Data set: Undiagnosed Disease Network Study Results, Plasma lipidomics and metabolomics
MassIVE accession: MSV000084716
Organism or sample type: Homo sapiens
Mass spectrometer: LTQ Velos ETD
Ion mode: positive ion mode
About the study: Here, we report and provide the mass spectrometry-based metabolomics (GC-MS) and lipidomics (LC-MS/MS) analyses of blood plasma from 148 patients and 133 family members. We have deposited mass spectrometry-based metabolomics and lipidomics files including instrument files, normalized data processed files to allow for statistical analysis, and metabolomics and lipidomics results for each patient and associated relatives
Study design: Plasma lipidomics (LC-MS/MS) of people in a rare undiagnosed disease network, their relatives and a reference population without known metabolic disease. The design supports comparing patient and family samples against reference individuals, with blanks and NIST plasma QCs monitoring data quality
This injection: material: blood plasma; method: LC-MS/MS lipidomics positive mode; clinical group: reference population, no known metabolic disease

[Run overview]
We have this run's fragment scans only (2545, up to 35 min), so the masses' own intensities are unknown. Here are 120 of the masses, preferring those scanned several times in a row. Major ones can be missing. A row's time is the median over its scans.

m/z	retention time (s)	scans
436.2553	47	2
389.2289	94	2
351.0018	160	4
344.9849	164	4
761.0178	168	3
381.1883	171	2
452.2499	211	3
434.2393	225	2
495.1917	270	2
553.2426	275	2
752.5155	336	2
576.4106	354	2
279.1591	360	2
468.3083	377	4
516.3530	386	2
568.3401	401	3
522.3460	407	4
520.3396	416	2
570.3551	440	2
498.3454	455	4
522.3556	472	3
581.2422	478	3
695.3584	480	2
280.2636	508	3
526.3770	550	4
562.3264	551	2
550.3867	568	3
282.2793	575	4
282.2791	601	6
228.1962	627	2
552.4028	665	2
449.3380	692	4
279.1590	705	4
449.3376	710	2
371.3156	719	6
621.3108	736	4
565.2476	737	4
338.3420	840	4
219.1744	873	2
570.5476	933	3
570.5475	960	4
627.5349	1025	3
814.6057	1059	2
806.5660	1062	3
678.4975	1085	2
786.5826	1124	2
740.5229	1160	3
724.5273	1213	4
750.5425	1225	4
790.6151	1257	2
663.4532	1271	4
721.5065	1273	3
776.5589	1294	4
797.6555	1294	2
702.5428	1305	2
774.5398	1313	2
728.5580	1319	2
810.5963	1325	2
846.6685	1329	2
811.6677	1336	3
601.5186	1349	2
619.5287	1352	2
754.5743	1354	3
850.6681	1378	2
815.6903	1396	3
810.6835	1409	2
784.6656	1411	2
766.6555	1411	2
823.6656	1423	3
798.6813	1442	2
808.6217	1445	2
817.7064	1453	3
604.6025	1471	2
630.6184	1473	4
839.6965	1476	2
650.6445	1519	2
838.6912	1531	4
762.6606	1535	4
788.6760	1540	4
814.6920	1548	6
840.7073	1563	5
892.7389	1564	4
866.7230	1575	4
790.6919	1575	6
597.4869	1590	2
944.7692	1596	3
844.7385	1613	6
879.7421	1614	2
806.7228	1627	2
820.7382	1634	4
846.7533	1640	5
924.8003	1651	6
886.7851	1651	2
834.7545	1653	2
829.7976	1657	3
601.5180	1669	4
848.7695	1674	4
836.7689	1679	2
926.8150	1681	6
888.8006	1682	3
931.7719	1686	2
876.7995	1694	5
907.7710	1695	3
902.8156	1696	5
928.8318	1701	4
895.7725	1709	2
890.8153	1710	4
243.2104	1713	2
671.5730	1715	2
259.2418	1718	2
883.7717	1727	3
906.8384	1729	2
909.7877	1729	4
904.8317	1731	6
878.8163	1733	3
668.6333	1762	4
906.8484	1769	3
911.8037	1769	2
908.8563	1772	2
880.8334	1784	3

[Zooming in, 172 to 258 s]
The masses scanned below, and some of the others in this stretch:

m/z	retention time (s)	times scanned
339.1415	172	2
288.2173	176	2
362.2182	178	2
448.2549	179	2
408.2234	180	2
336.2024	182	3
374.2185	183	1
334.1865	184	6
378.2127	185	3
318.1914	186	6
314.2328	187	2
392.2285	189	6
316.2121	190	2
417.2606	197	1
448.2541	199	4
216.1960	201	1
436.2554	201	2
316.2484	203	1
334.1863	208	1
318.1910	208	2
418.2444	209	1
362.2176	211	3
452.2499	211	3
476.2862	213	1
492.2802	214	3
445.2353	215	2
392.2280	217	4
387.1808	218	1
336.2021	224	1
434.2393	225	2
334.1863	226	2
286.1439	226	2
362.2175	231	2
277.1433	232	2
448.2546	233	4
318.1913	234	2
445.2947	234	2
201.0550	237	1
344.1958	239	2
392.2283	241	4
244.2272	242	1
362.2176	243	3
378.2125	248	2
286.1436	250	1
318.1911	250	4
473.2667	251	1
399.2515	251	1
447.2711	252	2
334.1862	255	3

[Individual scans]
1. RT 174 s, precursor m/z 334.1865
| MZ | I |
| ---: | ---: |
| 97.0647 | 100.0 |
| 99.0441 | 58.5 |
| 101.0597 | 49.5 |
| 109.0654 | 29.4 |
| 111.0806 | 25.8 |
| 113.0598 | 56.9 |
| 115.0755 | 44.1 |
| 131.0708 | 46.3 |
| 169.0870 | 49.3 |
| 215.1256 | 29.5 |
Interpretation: Likely formula C15H24O7 ([M+NH4]+, ion C15H28NO7+). A better scan would help confirm this. Estimated probability 0.75.
Fragment ions:
169.0870: C9H13O3+ (loss of C6H15NO4)
131.0708: C6H11O3+
115.0755: C6H11O2+
113.0598: C6H9O2+
111.0806: C7H11O+
109.0654: C7H9O+
101.0597: C5H9O2+
99.0441: C5H7O2+
97.0647: C6H9O+

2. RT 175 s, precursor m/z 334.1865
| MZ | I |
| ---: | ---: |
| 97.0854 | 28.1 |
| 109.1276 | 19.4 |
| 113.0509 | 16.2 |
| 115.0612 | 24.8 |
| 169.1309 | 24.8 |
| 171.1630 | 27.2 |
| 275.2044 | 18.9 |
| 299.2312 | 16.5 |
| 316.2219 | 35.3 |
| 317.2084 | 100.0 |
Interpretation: Best ion formula, uncertain: C15H28NO7+. A better scan would help confirm this. Much of the strong signal is not assigned to this ion.

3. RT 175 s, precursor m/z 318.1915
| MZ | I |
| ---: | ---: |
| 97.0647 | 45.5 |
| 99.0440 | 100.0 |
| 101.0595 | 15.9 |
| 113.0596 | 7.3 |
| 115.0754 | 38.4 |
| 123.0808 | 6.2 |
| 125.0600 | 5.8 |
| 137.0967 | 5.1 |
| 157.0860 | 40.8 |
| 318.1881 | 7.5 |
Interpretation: Likely formula C15H24O6 ([M+NH4]+, ion C15H28NO6+). Estimated probability 0.88.
Fragment ions:
318.1881: C15H28NO6+ precursor
157.0860: C8H13O3+ (loss of C7H15NO3)
137.0967: C9H13O+ (loss of C6H15NO5)
125.0600: C7H9O2+ (loss of C8H19NO4)
123.0808: C8H11O+ (loss of C7H17NO5)
115.0754: C6H11O2+
113.0596: C6H9O2+
101.0595: C5H9O2+
99.0440: C5H7O2+
97.0647: C6H9O+
Chance of each structure for C15H24O6 [M+NH4]+:
CC=COC1C(C2COC(C)(C)O2)OC2OC(C)(C)OC21: 0.11
something else: 0.89

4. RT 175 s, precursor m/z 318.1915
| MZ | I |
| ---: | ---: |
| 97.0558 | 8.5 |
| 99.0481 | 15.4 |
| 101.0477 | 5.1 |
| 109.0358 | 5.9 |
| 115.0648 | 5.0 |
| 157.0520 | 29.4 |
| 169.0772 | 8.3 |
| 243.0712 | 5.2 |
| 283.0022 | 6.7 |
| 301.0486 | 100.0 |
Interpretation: Ion formula C15H28NO6+; adduct and structure open. A better scan would help confirm this. Much of the strong signal is not assigned to this ion.

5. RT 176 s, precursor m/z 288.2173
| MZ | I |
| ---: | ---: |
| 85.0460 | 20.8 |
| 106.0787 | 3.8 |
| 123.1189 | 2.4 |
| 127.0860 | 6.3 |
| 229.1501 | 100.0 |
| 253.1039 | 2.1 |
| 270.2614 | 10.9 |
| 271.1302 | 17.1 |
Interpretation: Best ion formula, uncertain: C15H30NO4+. A better scan would help confirm this. Much of the strong signal is not assigned to this ion.

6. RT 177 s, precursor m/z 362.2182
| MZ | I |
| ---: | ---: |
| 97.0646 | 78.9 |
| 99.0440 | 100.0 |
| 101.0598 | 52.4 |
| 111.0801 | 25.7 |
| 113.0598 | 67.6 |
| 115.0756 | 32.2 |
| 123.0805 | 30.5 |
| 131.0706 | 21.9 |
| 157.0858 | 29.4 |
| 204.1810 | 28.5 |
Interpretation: Likely formula C17H28O7 ([M+NH4]+, ion C17H32NO7+). Estimated probability 0.78.
Fragment ions:
157.0858: C8H13O3+
131.0706: C6H11O3+
123.0805: C8H11O+
115.0756: C6H11O2+
113.0598: C6H9O2+
111.0801: C7H11O+
101.0598: C5H9O2+
99.0440: C5H7O2+
97.0646: C6H9O+

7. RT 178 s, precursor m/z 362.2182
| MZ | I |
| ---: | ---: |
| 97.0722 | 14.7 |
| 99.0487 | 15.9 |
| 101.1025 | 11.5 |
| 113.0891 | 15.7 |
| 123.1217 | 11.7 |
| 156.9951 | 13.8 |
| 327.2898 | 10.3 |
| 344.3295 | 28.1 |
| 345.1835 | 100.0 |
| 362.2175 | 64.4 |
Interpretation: Ion formula C17H32NO7+; adduct and structure open. A better scan would help confirm this. Much of the strong signal is not assigned to this ion.

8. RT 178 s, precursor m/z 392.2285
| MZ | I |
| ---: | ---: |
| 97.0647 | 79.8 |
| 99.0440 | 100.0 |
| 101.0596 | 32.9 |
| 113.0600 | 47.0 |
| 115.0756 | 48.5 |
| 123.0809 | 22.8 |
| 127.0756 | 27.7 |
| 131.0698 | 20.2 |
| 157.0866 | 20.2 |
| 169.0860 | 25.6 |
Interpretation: Best ion formula, uncertain: C18H34NO8+. Estimated probability 0.64.
Fragment ions:
169.0860: C9H13O3+
157.0866: C8H13O3+
131.0698: C6H11O3+
127.0756: C7H11O2+
123.0809: C8H11O+
115.0756: C6H11O2+
113.0600: C6H9O2+
101.0596: C5H9O2+
99.0440: C5H7O2+
97.0647: C6H9O+

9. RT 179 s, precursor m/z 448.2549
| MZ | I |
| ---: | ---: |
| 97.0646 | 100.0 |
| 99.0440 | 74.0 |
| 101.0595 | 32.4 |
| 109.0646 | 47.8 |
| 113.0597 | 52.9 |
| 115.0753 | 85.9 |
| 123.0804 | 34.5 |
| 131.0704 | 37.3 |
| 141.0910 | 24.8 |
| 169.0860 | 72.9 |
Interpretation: Best ion formula, uncertain: C21H38NO9+. Estimated probability 0.59.
Fragment ions:
169.0860: C9H13O3+
141.0910: C8H13O2+
131.0704: C6H11O3+
123.0804: C8H11O+
115.0753: C6H11O2+
113.0597: C6H9O2+
109.0646: C7H9O+
101.0595: C5H9O2+
99.0440: C5H7O2+
97.0646: C6H9O+

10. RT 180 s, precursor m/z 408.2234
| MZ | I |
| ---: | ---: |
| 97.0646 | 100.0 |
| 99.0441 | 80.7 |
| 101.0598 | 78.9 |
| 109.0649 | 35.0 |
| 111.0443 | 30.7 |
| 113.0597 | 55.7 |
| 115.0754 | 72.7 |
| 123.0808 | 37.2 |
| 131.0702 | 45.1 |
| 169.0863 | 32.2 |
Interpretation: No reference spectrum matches. Tentative formulas, best first: C18H34NO9+ 0.58; C19H38NO4S2+ 0.17. Assuming C18H34NO9+: fragments: 169.0863 C9H13O3+, 131.0702 C6H11O3+, 123.0808 C8H11O+, 115.0754 C6H11O2+, 113.0597 C6H9O2+, 111.0443 C6H7O2+, 109.0649 C7H9O+, 101.0598 C5H9O2+, 99.0441 C5H7O2+, 97.0646 C6H9O+.

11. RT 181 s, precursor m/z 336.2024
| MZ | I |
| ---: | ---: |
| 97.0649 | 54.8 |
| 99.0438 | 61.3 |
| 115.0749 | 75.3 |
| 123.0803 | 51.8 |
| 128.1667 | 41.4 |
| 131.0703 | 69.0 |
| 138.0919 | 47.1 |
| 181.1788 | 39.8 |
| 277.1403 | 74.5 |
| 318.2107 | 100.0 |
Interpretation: Best ion formula, uncertain: C15H30NO7+. This ion alone may not settle the call. Estimated probability 0.87.
Fragment ions:
138.0919: C8H12NO+
131.0703: C6H11O3+
123.0803: C8H11O+
115.0749: C6H11O2+
99.0438: C5H7O2+
97.0649: C6H9O+

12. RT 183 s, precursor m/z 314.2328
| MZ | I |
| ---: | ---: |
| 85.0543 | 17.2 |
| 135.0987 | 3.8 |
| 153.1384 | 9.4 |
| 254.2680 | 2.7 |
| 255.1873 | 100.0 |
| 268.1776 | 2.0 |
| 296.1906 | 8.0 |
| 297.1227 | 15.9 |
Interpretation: Best ion formula, uncertain: C17H32NO4+. A better scan would help confirm this. Much of the strong signal is not assigned to this ion.

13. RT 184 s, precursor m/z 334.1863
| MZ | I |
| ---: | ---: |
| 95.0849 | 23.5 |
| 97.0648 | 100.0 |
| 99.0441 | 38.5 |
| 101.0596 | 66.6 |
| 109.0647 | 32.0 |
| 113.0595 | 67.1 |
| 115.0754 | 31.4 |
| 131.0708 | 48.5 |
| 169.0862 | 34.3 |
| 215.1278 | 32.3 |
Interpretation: Likely formula C15H24O7 ([M+NH4]+, ion C15H28NO7+). A better scan would help confirm this. Estimated probability 0.75.
Fragment ions:
215.1278: C11H19O4+ (loss of C4H9NO3)
169.0862: C9H13O3+ (loss of C6H15NO4)
131.0708: C6H11O3+
115.0754: C6H11O2+
113.0595: C6H9O2+
109.0647: C7H9O+
101.0596: C5H9O2+
99.0441: C5H7O2+
97.0648: C6H9O+
95.0849: C7H11+

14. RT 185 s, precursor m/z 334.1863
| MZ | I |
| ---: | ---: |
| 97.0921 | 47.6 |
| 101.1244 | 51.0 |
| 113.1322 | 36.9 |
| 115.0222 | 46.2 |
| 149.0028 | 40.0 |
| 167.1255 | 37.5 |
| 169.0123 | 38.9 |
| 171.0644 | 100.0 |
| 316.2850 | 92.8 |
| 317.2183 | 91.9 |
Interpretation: Ion formula C15H28NO7+; adduct and structure open. A better scan would help confirm this.

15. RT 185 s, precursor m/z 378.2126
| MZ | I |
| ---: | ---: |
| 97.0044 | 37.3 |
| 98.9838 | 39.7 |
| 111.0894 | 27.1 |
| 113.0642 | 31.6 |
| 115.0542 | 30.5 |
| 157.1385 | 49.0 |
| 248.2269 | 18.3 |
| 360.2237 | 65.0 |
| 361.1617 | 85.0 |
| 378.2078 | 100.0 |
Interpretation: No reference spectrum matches. No confident formula. By mass alone: 115.0542 C9H7+.

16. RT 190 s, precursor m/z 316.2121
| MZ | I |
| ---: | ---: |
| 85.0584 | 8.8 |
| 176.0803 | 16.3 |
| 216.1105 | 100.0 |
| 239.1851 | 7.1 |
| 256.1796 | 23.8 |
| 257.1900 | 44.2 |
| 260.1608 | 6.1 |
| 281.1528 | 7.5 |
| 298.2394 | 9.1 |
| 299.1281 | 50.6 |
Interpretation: Best ion formula, uncertain: C16H30NO5+. A better scan would help confirm this.

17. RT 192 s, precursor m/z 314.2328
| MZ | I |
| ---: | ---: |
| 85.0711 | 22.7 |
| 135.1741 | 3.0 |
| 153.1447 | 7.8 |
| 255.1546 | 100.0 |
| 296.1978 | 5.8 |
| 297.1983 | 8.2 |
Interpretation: Ion formula C17H32NO4+; adduct and structure open. A better scan would help confirm this.

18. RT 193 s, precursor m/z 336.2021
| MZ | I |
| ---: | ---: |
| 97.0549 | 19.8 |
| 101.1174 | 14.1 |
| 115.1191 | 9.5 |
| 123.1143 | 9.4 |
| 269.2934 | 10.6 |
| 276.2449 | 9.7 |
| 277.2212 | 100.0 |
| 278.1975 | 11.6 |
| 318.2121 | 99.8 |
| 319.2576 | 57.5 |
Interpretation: Best ion formula, uncertain: C15H30NO7+. This ion alone may not settle the call. Much of the strong signal is not assigned to this ion.

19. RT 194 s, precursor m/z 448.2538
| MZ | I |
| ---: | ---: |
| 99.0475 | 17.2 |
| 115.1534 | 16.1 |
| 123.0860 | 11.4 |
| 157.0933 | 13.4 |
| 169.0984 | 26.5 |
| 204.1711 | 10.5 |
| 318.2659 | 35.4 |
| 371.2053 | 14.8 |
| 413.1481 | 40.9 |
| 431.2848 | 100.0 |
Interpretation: Best ion formula, uncertain: C21H38NO9+. A better scan would help confirm this. Much of the strong signal is not assigned to this ion.

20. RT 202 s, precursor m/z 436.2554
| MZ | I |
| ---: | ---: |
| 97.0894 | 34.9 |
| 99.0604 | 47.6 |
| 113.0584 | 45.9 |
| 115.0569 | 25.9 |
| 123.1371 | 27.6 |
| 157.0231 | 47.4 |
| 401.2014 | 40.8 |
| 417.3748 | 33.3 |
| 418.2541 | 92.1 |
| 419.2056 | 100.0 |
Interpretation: Best ion formula, uncertain: C20H38NO9+. A better scan would help confirm this.

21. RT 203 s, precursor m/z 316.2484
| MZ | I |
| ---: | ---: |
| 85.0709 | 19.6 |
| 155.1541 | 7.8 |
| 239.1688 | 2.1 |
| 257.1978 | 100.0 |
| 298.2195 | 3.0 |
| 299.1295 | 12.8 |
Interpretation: Best ion formula, uncertain: C17H34NO4+. A better scan would help confirm this. Estimated probability 0.84.

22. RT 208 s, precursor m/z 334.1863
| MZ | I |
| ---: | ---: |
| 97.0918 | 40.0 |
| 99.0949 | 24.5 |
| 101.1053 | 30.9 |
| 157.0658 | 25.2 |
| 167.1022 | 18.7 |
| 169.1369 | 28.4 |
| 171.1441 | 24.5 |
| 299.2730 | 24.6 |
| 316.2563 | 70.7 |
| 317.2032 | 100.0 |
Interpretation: Ion formula C15H28NO7+; adduct and structure open. A better scan would help confirm this. Much of the strong signal is not assigned to this ion.

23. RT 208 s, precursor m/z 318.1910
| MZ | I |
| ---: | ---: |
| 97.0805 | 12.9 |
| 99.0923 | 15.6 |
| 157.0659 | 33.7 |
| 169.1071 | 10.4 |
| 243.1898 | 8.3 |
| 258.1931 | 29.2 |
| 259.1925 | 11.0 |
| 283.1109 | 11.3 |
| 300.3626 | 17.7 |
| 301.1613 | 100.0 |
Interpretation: Best ion formula, uncertain: C15H28NO6+. A better scan would help confirm this.

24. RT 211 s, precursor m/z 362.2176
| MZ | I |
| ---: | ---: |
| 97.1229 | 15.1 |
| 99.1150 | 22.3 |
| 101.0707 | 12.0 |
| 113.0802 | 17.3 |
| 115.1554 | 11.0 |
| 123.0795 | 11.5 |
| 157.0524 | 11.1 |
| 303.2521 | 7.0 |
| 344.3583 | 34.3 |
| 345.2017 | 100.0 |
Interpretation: Ion formula C17H32NO7+; adduct and structure open. A better scan would help confirm this. Much of the strong signal is not assigned to this ion.

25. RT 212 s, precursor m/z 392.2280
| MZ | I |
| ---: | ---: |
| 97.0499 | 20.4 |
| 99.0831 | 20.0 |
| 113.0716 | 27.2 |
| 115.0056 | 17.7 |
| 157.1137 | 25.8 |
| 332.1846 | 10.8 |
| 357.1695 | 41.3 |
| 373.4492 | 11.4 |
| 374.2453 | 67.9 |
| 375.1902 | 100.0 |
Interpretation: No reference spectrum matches. No confident formula. By mass alone: 113.0716 C5H9N2O+.

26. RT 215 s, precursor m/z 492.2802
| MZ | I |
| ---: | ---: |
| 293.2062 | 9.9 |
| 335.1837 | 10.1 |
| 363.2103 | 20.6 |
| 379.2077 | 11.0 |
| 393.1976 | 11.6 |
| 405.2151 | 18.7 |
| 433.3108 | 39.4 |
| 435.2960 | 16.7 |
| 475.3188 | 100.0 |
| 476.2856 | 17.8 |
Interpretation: Ion formula C23H42NO10+; adduct and structure open. A better scan would help confirm this.

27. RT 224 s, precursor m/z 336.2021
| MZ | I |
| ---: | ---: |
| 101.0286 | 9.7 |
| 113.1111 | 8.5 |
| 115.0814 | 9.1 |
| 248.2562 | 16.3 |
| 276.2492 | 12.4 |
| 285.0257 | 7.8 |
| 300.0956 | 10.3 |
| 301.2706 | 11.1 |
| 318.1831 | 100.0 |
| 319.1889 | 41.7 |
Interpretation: Best ion formula, uncertain: C15H30NO7+. This ion alone may not settle the call.

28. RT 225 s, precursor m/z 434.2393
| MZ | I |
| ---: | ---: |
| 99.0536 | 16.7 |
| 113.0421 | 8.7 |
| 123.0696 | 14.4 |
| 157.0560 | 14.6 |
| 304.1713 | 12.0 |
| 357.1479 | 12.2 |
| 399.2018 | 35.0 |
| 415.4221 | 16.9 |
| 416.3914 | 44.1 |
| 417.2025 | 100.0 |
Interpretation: Best ion formula, uncertain: C20H36NO9+. A better scan would help confirm this.

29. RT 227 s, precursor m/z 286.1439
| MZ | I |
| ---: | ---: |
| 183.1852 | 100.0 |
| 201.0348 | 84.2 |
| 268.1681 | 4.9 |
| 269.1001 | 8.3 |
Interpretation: Best ion formula, uncertain: C17H20NO3+. A better scan would help confirm this. Much of the strong signal is not assigned to this ion.

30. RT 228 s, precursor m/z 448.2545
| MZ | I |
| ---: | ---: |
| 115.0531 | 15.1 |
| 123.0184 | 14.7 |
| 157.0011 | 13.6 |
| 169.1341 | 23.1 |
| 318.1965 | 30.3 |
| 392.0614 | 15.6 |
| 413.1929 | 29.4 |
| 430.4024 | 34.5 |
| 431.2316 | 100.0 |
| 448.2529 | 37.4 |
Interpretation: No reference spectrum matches. No confident formula. By mass alone: 169.1341 C9H17N2O+, 123.0184 C5H3N2O2+.

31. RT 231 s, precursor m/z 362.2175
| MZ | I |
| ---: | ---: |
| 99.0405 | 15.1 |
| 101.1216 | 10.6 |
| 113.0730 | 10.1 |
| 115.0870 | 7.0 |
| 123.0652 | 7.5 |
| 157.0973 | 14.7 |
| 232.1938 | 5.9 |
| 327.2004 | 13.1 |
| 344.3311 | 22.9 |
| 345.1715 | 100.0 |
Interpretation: Ion formula C17H32NO7+; adduct and structure open. A better scan would help confirm this. Much of the strong signal is not assigned to this ion.

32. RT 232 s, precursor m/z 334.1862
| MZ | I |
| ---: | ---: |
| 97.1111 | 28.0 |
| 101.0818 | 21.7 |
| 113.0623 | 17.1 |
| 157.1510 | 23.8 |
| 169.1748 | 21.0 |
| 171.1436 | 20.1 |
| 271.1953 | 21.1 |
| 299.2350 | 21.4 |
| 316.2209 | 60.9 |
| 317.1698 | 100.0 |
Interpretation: Ion formula C15H28NO7+; adduct and structure open. A better scan would help confirm this.

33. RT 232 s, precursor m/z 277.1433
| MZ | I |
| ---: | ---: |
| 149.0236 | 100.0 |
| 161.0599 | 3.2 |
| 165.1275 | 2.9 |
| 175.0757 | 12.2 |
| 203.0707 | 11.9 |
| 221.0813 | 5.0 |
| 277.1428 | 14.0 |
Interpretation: Likely formula C16H20O4 ([M+H]+, ion C16H21O4+). Estimated probability 0.70.
Fragment ions:
277.1428: C16H21O4+ precursor
221.0813: C12H13O4+ (loss of C4H8)
203.0707: C12H11O3+ (loss of C4H10O)
175.0757: C11H11O2+ (loss of C5H10O2)
149.0236: C8H5O3+ (loss of C8H16O)

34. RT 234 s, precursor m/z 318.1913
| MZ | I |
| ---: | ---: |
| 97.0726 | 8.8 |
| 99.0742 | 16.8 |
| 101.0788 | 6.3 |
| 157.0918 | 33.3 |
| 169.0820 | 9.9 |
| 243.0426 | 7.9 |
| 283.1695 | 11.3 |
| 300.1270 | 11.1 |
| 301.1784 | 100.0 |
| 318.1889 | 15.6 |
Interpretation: Ion formula C15H28NO6+; adduct and structure open. A better scan would help confirm this. Much of the strong signal is not assigned to this ion.

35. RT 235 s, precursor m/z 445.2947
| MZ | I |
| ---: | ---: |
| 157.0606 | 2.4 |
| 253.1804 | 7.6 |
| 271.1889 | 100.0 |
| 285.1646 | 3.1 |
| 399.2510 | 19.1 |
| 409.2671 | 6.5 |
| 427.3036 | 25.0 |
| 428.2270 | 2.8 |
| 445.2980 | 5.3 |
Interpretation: Ion formula C27H41O5+; adduct and structure open. A better scan would help confirm this.

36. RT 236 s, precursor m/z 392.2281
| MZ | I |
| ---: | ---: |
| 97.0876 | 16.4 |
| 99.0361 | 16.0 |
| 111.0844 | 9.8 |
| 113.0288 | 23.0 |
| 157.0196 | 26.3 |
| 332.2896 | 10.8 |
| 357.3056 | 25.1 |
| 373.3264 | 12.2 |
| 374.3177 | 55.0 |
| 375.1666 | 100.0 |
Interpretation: Best ion formula, uncertain: C18H34NO8+. A better scan would help confirm this. Much of the strong signal is not assigned to this ion.

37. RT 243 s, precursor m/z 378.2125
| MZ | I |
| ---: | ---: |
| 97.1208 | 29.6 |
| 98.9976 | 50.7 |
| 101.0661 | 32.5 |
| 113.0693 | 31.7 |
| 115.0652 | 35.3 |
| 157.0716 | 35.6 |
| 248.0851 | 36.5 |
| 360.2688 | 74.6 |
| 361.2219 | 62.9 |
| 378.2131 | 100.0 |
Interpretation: Best ion formula, uncertain: C17H32NO8+. A better scan would help confirm this. Much of the strong signal is not assigned to this ion.

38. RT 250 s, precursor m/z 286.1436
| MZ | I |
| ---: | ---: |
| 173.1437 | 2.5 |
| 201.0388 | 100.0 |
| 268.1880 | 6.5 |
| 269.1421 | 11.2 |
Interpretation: Best ion formula, uncertain: C17H20NO3+.

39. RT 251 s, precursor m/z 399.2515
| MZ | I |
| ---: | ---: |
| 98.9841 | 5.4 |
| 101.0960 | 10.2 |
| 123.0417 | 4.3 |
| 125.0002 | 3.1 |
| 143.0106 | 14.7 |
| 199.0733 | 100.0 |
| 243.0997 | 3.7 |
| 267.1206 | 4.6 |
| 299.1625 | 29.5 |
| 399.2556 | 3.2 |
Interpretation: [M+H]+ of C18H39O7P. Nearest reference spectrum Tri(butoxyethyl)phosphate, CCCCOCCOP(=O)(OCCOCCCC)OCCOCCCC; the fit is partial, so an isomer is as likely.
Fragment ions:
399.2556: C18H40O7P+ precursor
299.1625: C12H28O6P+ (loss of C6H12O)
243.0997: C8H20O6P+ (loss of C10H20O)
199.0733: C6H16O5P+
143.0106: C2H8O5P+
125.0002: C2H6O4P+
101.0960: C6H13O+
98.9841: H4O4P+

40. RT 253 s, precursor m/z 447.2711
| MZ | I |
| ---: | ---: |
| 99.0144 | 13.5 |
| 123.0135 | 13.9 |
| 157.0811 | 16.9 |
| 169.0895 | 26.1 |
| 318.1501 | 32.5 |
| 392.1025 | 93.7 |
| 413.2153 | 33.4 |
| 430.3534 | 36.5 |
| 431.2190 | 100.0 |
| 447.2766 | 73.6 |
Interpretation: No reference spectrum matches. No confident formula.

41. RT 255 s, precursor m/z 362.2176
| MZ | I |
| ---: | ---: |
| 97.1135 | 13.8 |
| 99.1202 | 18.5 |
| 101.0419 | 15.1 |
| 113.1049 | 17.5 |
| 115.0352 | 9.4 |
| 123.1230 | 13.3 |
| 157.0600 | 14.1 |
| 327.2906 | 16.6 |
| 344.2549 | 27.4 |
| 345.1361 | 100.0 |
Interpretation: Ion formula C17H32NO7+; adduct and structure open. A better scan would help confirm this. Much of the strong signal is not assigned to this ion.

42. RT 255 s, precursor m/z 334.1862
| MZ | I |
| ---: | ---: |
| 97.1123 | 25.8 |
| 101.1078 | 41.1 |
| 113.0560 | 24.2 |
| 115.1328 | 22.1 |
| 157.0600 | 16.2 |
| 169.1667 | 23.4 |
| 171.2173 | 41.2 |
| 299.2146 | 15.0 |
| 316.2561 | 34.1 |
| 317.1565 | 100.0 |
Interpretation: Ion formula C15H28NO7+; adduct and structure open. A better scan would help confirm this.

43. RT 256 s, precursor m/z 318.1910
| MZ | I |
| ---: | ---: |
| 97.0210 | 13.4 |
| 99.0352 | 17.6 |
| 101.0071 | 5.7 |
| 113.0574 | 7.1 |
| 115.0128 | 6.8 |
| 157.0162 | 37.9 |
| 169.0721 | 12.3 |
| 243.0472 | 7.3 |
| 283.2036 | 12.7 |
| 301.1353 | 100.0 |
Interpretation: Ion formula C15H28NO6+; adduct and structure open. A better scan would help confirm this. Much of the strong signal is not assigned to this ion.

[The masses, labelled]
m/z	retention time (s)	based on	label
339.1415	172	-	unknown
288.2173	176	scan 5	tentatively C15H30NO4+ (the spectrum may be mixed)
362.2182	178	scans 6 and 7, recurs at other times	probably C17H28O7 [M+NH4]+ (perhaps background, or a peak's tail)
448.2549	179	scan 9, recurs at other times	tentatively C21H38NO9+ (perhaps background, or a peak's tail)
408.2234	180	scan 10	unknown
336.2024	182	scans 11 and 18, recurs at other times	tentatively C15H30NO7+ (perhaps background, or a peak's tail)
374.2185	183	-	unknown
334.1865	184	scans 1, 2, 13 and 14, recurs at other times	probably C15H24O7 [M+NH4]+ (perhaps background, or a peak's tail)
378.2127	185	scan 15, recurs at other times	unknown (perhaps background, or a peak's tail)
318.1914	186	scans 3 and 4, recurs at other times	probably C15H24O6 [M+NH4]+ (perhaps background, or a peak's tail)
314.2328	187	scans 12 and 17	tentatively C17H32NO4+ (the spectrum may be mixed)
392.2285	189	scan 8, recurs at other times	tentatively C18H34NO8+ (perhaps background, or a peak's tail)
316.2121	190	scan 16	tentatively C16H30NO5+
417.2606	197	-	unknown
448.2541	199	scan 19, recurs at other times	tentatively C21H38NO9+ (the spectrum may be mixed) (perhaps background, or a peak's tail)
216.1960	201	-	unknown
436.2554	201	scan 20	tentatively C20H38NO9+
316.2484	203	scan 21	tentatively C17H34NO4+
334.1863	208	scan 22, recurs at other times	probably C15H28NO7+ (the spectrum may be mixed) (perhaps background, or a peak's tail)
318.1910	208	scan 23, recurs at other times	tentatively C15H28NO6+ (perhaps background, or a peak's tail)
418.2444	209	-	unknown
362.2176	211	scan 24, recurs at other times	probably C17H32NO7+ (the spectrum may be mixed) (perhaps background, or a peak's tail)
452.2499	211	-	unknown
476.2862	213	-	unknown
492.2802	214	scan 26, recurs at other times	probably C23H42NO10+ (perhaps background, or a peak's tail)
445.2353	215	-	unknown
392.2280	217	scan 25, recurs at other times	unknown (perhaps background, or a peak's tail)
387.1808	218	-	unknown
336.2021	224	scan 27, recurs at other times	tentatively C15H30NO7+ (perhaps background, or a peak's tail)
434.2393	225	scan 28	tentatively C20H36NO9+
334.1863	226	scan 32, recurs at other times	probably C15H28NO7+ (perhaps background, or a peak's tail)
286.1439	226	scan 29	tentatively C17H20NO3+ (the spectrum may be mixed)
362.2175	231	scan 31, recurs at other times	probably C17H32NO7+ (the spectrum may be mixed) (perhaps background, or a peak's tail)
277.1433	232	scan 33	probably C16H20O4 [M+H]+
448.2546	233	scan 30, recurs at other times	unknown (perhaps background, or a peak's tail)
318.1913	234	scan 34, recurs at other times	probably C15H28NO6+ (the spectrum may be mixed) (perhaps background, or a peak's tail)
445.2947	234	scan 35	probably C27H41O5+
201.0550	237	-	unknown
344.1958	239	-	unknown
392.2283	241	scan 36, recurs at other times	tentatively C18H34NO8+ (the spectrum may be mixed) (perhaps background, or a peak's tail)
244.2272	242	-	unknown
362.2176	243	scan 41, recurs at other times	probably C17H32NO7+ (the spectrum may be mixed) (perhaps background, or a peak's tail)
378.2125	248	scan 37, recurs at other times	tentatively C17H32NO8+ (the spectrum may be mixed) (perhaps background, or a peak's tail)
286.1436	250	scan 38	tentatively C17H20NO3+
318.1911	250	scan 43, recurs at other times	probably C15H28NO6+ (the spectrum may be mixed) (perhaps background, or a peak's tail)
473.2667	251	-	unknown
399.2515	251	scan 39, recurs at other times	tentatively Tri(butoxyethyl)phosphate or an isomer, C18H39O7P [M+H]+, usually a lab contaminant (perhaps background, or a peak's tail)
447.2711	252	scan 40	unknown
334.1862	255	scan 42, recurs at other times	probably C15H28NO7+ (perhaps background, or a peak's tail)